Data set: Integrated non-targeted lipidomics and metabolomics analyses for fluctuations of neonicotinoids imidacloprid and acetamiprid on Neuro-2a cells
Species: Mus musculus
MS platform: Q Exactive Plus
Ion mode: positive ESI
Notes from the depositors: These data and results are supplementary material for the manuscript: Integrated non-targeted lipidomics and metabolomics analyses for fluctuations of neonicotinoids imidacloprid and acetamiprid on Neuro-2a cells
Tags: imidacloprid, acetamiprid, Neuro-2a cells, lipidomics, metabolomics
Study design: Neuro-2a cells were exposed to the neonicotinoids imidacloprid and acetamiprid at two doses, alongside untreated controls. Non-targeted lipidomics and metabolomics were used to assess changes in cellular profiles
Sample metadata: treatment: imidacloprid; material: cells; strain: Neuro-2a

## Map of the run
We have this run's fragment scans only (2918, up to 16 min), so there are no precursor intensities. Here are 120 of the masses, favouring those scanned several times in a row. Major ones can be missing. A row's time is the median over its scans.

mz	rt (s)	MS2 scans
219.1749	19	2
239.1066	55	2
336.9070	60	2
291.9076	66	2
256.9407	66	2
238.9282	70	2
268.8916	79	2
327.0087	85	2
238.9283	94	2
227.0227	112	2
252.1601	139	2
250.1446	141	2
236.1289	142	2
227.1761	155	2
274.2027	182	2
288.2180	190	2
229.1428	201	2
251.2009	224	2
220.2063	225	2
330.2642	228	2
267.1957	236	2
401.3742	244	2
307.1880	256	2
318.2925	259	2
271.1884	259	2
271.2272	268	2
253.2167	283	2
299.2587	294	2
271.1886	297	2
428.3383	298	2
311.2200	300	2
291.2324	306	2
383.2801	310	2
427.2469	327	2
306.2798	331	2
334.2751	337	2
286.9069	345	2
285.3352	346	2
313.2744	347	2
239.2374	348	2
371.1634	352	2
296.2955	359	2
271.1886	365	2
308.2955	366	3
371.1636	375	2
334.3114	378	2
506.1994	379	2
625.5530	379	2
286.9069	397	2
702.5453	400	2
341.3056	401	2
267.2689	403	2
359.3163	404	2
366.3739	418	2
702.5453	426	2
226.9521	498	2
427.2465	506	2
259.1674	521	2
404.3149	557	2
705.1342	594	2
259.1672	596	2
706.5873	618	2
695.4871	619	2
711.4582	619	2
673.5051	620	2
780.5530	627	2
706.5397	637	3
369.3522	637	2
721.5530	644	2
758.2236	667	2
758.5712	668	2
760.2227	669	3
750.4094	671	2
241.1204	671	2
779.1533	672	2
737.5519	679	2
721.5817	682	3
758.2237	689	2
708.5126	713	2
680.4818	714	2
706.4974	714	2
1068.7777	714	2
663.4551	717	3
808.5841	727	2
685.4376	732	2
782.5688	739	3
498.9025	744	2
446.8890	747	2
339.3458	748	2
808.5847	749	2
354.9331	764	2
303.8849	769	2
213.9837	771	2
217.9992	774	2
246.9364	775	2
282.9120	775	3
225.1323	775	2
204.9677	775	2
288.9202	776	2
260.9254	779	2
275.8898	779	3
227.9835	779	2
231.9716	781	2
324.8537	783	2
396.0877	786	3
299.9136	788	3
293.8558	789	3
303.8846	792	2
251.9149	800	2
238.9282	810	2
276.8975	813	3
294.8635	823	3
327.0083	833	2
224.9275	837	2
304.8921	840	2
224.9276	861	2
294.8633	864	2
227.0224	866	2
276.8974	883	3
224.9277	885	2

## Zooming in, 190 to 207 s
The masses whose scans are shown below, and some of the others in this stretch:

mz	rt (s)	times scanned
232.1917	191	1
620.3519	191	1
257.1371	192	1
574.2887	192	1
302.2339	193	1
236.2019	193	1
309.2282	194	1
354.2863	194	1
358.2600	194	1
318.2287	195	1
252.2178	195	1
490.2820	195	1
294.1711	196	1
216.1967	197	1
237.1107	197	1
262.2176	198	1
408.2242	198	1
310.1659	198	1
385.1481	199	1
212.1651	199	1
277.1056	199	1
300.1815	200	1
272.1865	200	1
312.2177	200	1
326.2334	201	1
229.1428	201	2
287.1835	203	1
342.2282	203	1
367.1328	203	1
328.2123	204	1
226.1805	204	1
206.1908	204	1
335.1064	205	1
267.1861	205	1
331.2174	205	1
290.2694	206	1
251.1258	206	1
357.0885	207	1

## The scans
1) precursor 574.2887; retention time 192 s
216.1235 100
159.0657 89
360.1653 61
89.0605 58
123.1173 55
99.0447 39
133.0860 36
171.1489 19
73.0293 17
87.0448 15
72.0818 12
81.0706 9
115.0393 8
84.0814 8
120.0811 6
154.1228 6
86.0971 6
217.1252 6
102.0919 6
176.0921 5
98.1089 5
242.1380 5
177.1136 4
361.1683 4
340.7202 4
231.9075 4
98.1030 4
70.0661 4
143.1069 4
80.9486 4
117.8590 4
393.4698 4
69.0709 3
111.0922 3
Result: Tentative composition C27H44NO12+. (p = 0.78).
Peak formulas, by exact mass:
- 72.0818 C4H10N+
- 73.0293 C3H5O2+
- 81.0706 C6H9+
- 84.0814 C5H10N+
- 86.0971 C5H12N+
- 87.0448 C4H7O2+
- 89.0605 C4H9O2+
- 99.0447 C5H7O2+
- 102.0919 C5H12NO+
- 115.0393 C5H7O3+
- 120.0811 C8H10N+
- 123.1173 C9H15+
- 133.0860 C6H13O3+
- 154.1228 C9H16NO+
- 159.0657 C7H11O4+
- 176.0921 C7H14NO4+
- 177.1136 C8H17O4+
- 216.1235 C10H18NO4+

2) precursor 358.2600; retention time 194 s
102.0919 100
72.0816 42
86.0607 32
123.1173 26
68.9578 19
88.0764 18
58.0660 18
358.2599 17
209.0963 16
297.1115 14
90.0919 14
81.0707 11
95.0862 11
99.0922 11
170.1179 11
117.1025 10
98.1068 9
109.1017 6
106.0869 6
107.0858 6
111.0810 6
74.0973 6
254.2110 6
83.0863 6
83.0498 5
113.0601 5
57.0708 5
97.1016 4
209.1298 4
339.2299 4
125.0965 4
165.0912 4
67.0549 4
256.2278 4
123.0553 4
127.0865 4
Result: Candidate ion formulas, none certain: C19H36NO5+, score 0.54. The first would be C19H35NO5 as [M+H]+. If C19H36NO5+: peaks explained: 256.2278 C15H30NO2+, 170.1179 C9H16NO2+, 165.0912 C10H13O2+, 125.0965 C8H13O+, 123.1173 C9H15+, 113.0601 C6H9O2+, 111.0810 C7H11O+, 109.1017 C8H13+, 107.0858 C8H11+, 106.0869 C4H12NO2+, 102.0919 C5H12NO+, 97.1016 C7H13+, 95.0862 C7H11+, 90.0919 C4H12NO+, 88.0764 C4H10NO+, 86.0607 C4H8NO+, 83.0863 C6H11+, 83.0498 C5H7O+, 81.0707 C6H9+, 74.0973 C4H12N+, 72.0816 C4H10N+, 67.0549 C5H7+, 58.0660 C3H8N+, 57.0708 C4H9+.

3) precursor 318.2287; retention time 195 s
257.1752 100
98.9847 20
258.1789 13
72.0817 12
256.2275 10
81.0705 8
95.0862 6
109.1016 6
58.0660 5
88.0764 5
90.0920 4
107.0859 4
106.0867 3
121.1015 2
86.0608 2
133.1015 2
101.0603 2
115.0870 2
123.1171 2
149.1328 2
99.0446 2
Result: Candidate ion formulas, none certain: C16H32NO5+, score 0.67. If C16H32NO5+: assigned ions: 257.1752 C14H25O4+, 256.2275 C15H30NO2+, 109.1016 C8H13+, 107.0859 C8H11+, 95.0862 C7H11+, 90.0920 C4H12NO+, 88.0764 C4H10NO+, 81.0705 C6H9+, 72.0817 C4H10N+, 58.0660 C3H8N+.

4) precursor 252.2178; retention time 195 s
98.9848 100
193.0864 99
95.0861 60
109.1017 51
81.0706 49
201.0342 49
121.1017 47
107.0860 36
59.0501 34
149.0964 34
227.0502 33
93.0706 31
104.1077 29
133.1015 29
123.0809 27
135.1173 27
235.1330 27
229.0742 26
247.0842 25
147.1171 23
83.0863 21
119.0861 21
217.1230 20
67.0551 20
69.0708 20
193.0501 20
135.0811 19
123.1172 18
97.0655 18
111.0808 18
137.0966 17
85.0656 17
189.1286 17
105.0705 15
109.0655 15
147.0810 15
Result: Low-mass fragments fit 104.1077 C5H14NO+. Possible markers: 104.1077 (choline).

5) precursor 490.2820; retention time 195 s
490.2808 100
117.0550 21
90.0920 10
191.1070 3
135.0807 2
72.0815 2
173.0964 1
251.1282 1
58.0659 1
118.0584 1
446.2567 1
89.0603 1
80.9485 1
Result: Candidate ion formulas, none certain: C27H40NO7+, score 0.37. Low-mass fragments fit 117.0550 C5H9O3+, 90.0920 C4H12NO+, 72.0815 C4H10N+.

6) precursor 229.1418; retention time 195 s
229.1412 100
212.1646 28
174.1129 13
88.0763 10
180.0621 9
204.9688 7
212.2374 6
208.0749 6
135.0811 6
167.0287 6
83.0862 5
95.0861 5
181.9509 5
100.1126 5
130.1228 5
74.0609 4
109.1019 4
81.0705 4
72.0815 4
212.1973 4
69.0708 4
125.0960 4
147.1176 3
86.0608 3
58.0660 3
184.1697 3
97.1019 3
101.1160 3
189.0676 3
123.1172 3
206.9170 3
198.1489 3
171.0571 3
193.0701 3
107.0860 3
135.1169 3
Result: Low-mass fragments fit 135.1169 C10H15+, 100.1126 C6H14N+, 72.0815 C4H10N+, 58.0660 C3H8N+.

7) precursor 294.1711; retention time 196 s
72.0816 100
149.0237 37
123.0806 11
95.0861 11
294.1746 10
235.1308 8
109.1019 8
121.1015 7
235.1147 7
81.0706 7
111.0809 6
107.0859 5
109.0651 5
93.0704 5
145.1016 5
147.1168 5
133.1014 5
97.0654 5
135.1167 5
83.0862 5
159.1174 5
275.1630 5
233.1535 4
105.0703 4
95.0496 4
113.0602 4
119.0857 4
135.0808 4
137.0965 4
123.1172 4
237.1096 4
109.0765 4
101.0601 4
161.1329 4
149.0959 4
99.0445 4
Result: Candidate ion formulas, none certain: C16H24NO4+, score 0.65. If C16H24NO4+: assigned product ions: 159.1174 C12H15+, 149.0237 C8H5O3+, 147.1168 C11H15+, 145.1016 C11H13+, 137.0965 C9H13O+, 135.1167 C10H15+, 135.0808 C9H11O+, 133.1014 C10H13+, 123.1172 C9H15+, 123.0806 C8H11O+, 121.1015 C9H13+, 119.0857 C9H11+, 113.0602 C6H9O2+, 111.0809 C7H11O+, 109.1019 C8H13+, 109.0651 C7H9O+, 107.0859 C8H11+, 105.0703 C8H9+, 97.0654 C6H9O+, 95.0861 C7H11+, 95.0496 C6H7O+, 93.0704 C7H9+, 83.0862 C6H11+, 81.0706 C6H9+, 72.0816 C4H10N+.

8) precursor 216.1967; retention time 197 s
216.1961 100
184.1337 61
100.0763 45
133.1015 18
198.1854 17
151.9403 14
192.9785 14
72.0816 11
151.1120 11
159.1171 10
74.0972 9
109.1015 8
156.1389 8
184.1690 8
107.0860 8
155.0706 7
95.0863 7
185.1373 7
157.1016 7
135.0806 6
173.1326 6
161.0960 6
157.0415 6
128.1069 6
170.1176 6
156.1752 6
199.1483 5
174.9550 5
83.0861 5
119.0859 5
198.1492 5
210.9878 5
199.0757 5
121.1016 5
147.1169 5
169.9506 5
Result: Tentative composition C12H26NO2+. A better scan would help confirm this.

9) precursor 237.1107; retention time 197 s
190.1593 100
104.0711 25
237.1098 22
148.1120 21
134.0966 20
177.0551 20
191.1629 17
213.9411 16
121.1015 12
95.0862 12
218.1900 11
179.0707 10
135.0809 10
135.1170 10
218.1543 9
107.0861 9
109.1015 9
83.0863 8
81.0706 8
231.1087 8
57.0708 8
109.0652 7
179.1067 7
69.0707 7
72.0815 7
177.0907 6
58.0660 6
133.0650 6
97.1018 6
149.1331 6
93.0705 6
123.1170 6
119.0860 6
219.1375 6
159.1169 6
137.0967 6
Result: Tentative composition C11H18NaO4+. The call may need more than this one scan.

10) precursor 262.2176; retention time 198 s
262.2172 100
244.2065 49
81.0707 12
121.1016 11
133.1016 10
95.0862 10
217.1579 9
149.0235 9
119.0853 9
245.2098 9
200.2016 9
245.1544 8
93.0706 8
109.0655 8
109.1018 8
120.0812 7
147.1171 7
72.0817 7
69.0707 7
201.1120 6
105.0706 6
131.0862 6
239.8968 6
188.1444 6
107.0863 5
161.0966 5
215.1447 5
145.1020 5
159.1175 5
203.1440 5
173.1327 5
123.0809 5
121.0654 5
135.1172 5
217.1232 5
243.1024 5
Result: Tentative composition C17H28NO+. A better scan would help confirm this. (p = 0.63).
Peak formulas, by exact mass:
- 69.0707 C5H9+ (loss of C12H19NO)
- 72.0817 C4H10N+ (loss of C13H18O)
- 81.0707 C6H9+ (loss of C11H19NO)
- 93.0706 C7H9+ (loss of C10H19NO)
- 95.0862 C7H11+ (loss of C10H17NO)
- 105.0706 C8H9+ (loss of C9H19NO)
- 107.0863 C8H11+ (loss of C9H17NO)
- 109.0655 C7H9O+ (loss of C10H19N)
- 109.1018 C8H13+ (loss of C9H15NO)
- 119.0853 C9H11+ (loss of C8H17NO)
- 120.0812 C8H10N+ (loss of C9H18O)
- 121.0654 C8H9O+ (loss of C9H19N)
- 121.1016 C9H13+ (loss of C8H15NO)
- 123.0809 C8H11O+ (loss of C9H17N)
- 131.0862 C10H11+ (loss of C7H17NO)
- 133.1016 C10H13+ (loss of C7H15NO)
- 135.1172 C10H15+ (loss of C7H13NO)
- 145.1020 C11H13+ (loss of C6H15NO)
- 147.1171 C11H15+ (loss of C6H13NO)
- 159.1175 C12H15+ (loss of C5H13NO)
- 161.0966 C11H13O+ (loss of C6H15N)
- 173.1327 C13H17+ (loss of C4H11NO)
- 188.1444 C13H18N+ (loss of C4H10O)
- 203.1440 C14H19O+ (loss of C3H9N)
- 244.2065 C17H26N+ (loss of H2O)
- 262.2172 precursor

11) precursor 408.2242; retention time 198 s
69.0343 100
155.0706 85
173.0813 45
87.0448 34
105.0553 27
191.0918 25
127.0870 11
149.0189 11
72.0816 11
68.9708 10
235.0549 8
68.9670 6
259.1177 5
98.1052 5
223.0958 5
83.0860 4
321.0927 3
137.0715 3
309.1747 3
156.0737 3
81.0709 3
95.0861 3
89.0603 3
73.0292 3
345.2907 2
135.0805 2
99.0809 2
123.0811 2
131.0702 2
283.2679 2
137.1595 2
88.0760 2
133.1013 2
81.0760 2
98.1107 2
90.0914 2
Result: Ion C18H34NO9+, likely [M+NH4]+ of C18H30O9; structure open. (p = 0.87). Likely class: Carboxylic acids and derivatives. A better scan would help confirm this.
Peak formulas, by exact mass:
- 69.0343 C4H5O+
- 87.0448 C4H7O2+
- 105.0553 C4H9O3+
- 155.0706 C8H11O3+
- 173.0813 C8H13O4+
- 191.0918 C8H15O5+
Candidates for C18H30O9 [M+NH4]+, with the chance of each:
- CCOC(=O)CC(C)OC(=O)CC(C)OC(=O)CC(C)OC(=O)CC(C)O (in silico): 0.17
- other: 0.83

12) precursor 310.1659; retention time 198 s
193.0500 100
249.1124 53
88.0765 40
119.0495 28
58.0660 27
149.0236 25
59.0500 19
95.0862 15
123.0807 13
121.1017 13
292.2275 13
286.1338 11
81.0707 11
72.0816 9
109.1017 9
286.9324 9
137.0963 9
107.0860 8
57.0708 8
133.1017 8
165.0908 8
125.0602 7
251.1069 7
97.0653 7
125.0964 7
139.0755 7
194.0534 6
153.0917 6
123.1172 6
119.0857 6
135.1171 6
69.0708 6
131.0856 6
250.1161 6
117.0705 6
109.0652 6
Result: Candidate ion formulas, none certain: C16H24NO5+, score 0.76. If C16H24NO5+: fragment formulas: 249.1124 C14H17O4+, 193.0500 C10H9O4+, 153.0917 C9H13O2+, 149.0236 C8H5O3+, 139.0755 C8H11O2+, 137.0963 C9H13O+, 135.1171 C10H15+, 133.1017 C10H13+, 131.0856 C10H11+, 125.0964 C8H13O+, 125.0602 C7H9O2+, 123.1172 C9H15+, 123.0807 C8H11O+, 121.1017 C9H13+, 119.0857 C9H11+, 119.0495 C8H7O+, 117.0705 C9H9+, 109.1017 C8H13+, 109.0652 C7H9O+, 107.0860 C8H11+, 97.0653 C6H9O+, 95.0862 C7H11+, 88.0765 C4H10NO+, 81.0707 C6H9+, 72.0816 C4H10N+, 69.0708 C5H9+, 59.0500 C3H7O+, 58.0660 C3H8N+, 57.0708 C4H9+.

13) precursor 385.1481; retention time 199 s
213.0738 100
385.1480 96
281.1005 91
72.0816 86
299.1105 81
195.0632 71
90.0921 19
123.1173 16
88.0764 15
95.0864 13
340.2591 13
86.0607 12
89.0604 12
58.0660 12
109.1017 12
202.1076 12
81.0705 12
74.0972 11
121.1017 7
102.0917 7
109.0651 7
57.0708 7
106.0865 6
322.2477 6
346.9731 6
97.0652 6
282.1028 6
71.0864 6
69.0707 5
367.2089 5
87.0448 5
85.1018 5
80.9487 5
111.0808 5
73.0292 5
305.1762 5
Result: Likely CC(O)CC(=O)OC(C)CC(=O)OC(C)CC(=O)OC(C)CC(=O)O (C16H26O9, [M+Na]+). (p = 0.71). Likely class: Carboxylic acids and derivatives. A better scan would help confirm this.
Peak formulas, by exact mass:
- 57.0708 C4H9+
- 69.0707 C5H9+
- 71.0864 C5H11+
- 73.0292 C3H5O2+
- 81.0705 C6H9+
- 85.1018 C6H13+
- 87.0448 C4H7O2+
- 89.0604 C4H9O2+
- 95.0864 C7H11+
- 97.0652 C6H9O+
- 109.0651 C7H9O+
- 109.1017 C8H13+
- 111.0808 C7H11O+
- 121.1017 C9H13+
- 123.1173 C9H15+
- 195.0632 C8H12NaO4+ (loss of C8H14O5)
- 213.0738 C8H14NaO5+ (loss of C8H12O4)
- 281.1005 C12H18NaO6+ (loss of C4H8O3)
- 299.1105 C12H20NaO7+ (loss of C4H6O2)
- 385.1480 precursor
Candidates for C16H26O9 [M+Na]+, with the chance of each:
- CC(O)CC(=O)OC(C)CC(=O)OC(C)CC(=O)OC(C)CC(=O)O: 0.71
- other: 0.29

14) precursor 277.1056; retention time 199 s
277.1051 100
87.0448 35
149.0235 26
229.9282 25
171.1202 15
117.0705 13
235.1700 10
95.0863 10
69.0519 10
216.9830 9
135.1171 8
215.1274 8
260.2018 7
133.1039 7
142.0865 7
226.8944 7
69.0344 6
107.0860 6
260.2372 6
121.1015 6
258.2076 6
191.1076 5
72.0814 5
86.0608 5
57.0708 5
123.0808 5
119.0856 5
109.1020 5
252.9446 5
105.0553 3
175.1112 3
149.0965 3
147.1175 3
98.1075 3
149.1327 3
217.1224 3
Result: Low-mass fragments fit 149.1327 C11H17+, 147.1175 C11H15+, 135.1171 C10H15+, 123.0808 C8H11O+, 121.1015 C9H13+, 119.0856 C9H11+, 117.0705 C9H9+, 109.1020 C8H13+, 107.0860 C8H11+, 105.0553 C4H9O3+, 95.0863 C7H11+, 87.0448 C4H7O2+, 86.0608 C4H8NO+, 72.0814 C4H10N+, 69.0344 C4H5O+, 57.0708 C4H9+.

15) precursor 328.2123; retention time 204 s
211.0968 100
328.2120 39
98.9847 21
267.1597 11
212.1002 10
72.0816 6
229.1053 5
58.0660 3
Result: Tentative composition C17H30NO5+. The call may need more than this one scan. (p = 0.60).
Peak formulas, by exact mass:
- 211.0968 C11H15O4+ (loss of C6H15NO)
- 267.1597 C15H23O4+ (loss of C2H7NO)
- 328.2120 precursor

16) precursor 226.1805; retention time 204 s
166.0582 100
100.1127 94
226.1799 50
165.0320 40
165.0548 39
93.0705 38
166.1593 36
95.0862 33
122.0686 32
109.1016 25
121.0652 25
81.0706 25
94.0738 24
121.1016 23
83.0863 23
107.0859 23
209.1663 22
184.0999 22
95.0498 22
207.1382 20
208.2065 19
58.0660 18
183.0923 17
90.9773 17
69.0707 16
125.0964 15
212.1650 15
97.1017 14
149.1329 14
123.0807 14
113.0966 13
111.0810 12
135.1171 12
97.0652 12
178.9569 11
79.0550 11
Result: Ion formula C13H24NO2+; adduct and structure open. A better scan would help confirm this. (p = 0.98).
Peak formulas, by exact mass:
- 58.0660 C3H8N+ (loss of C10H16O2)
- 69.0707 C5H9+ (loss of C8H15NO2)
- 79.0550 C6H7+ (loss of C7H17NO2)
- 81.0706 C6H9+ (loss of C7H15NO2)
- 83.0863 C6H11+ (loss of C7H13NO2)
- 93.0705 C7H9+ (loss of C6H15NO2)
- 95.0498 C6H7O+ (loss of C7H17NO)
- 95.0862 C7H11+ (loss of C6H13NO2)
- 97.0652 C6H9O+ (loss of C7H15NO)
- 97.1017 C7H13+ (loss of C6H11NO2)
- 100.1127 C6H14N+ (loss of C7H10O2)
- 107.0859 C8H11+ (loss of C5H13NO2)
- 109.1016 C8H13+ (loss of C5H11NO2)
- 111.0810 C7H11O+ (loss of C6H13NO)
- 113.0966 C7H13O+ (loss of C6H11NO)
- 121.0652 C8H9O+
- 121.1016 C9H13+ (loss of C4H11NO2)
- 123.0807 C8H11O+ (loss of C5H13NO)
- 125.0964 C8H13O+ (loss of C5H11NO)
- 135.1171 C10H15+ (loss of C3H9NO2)
- 149.1329 C11H17+ (loss of C2H7NO2)
- 166.1593 C11H20N+ (loss of C2H4O2)
- 212.1650 C12H22NO2+ (loss of CH2)
- 226.1799 precursor
Candidates, with the chance of each:
- 13-amino-13-oxotridecanoic acid, NC(=O)CCCCCCCCCCCC(=O)O as [M+H-H2O]+ (in silico): 0.08
- azacyclotetradecane-2,14-dione, O=C1CCCCCCCCCCCC(=O)N1 as [M+H]+: 0.03
- 12-(methylamino)-12-oxododecanoic acid, CNC(=O)CCCCCCCCCCC(=O)O as [M+H-H2O]+: 0.03
- other: 0.86

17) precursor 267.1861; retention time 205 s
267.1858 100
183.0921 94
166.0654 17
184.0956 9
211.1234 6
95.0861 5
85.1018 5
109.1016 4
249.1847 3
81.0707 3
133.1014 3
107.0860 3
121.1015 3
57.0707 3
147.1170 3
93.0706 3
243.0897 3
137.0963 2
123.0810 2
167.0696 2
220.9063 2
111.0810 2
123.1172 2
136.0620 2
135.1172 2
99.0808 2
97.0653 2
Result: Ion C18H23N2+, likely [M+H]+ of C18H22N2; structure open. A better scan would help confirm this. (p = 0.71).
Peak formulas, by exact mass:
- 85.1018 C6H13+ (loss of C12H10N2)
- 95.0861 C7H11+ (loss of C11H12N2)
- 166.0654 C12H8N+ (loss of C6H15N)
- 183.0921 C12H11N2+ (loss of C6H12)
- 211.1234 C14H15N2+ (loss of C4H8)
- 267.1858 precursor
Candidates for C18H22N2 [M+H]+, with the chance of each:
- CC(C)CC(C)N=C1C=CC(=Nc2ccccc2)C=C1: 0.10
- other: 0.90

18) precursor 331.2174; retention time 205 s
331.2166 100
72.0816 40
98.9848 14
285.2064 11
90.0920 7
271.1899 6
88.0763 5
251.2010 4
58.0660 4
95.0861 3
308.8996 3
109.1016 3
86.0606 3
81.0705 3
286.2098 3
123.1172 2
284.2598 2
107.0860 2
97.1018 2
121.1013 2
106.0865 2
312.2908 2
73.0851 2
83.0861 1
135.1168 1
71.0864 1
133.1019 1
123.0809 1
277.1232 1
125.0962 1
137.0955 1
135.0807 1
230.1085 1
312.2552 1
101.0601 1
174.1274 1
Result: Low-mass fragments fit 123.1172 C9H15+, 121.1013 C9H13+, 109.1016 C8H13+, 107.0860 C8H11+, 106.0865 C4H12NO2+, 97.1018 C7H13+, 95.0861 C7H11+, 90.0920 C4H12NO+, 88.0763 C4H10NO+, 86.0606 C4H8NO+, 81.0705 C6H9+, 72.0816 C4H10N+, 58.0660 C3H8N+.

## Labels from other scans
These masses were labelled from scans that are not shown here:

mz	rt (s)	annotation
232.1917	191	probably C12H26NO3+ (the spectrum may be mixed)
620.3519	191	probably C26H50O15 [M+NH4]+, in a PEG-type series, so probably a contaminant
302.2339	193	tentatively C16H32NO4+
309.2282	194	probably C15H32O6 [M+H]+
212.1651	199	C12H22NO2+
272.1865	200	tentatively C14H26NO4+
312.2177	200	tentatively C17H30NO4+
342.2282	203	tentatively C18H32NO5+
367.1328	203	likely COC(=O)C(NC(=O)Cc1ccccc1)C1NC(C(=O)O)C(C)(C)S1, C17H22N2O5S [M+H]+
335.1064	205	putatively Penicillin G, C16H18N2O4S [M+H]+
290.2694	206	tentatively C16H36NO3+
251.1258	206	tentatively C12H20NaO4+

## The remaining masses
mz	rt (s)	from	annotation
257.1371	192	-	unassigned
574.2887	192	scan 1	tentatively C27H44NO12+
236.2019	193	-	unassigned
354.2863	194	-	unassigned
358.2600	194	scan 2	unassigned
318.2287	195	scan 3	unassigned
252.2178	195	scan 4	unassigned
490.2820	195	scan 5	unassigned
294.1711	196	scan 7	unassigned
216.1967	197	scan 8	tentatively C12H26NO2+
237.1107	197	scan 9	tentatively C11H18NaO4+
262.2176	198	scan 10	tentatively C17H28NO+
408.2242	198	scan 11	probably C18H30O9 [M+NH4]+
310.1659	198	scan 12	unassigned
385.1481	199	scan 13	likely CC(O)CC(=O)OC(C)CC(=O)OC(C)CC(=O)OC(C)CC(=O)O, C16H26O9 [M+Na]+
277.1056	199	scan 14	unassigned
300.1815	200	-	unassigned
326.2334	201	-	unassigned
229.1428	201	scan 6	unassigned
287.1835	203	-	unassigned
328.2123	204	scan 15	tentatively C17H30NO5+
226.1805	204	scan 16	probably C13H24NO2+
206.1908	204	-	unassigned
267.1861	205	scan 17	probably C18H22N2 [M+H]+
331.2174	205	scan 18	unassigned
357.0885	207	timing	probably [M+Na]+ of the molecule that gives 335.1064 (putatively Penicillin G)

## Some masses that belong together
- At 205 s, 2 masses probably come from one molecule, putatively Penicillin G (C16H18N2O4S): 335.1064 [M+H]+ and 357.0885 [M+Na]+.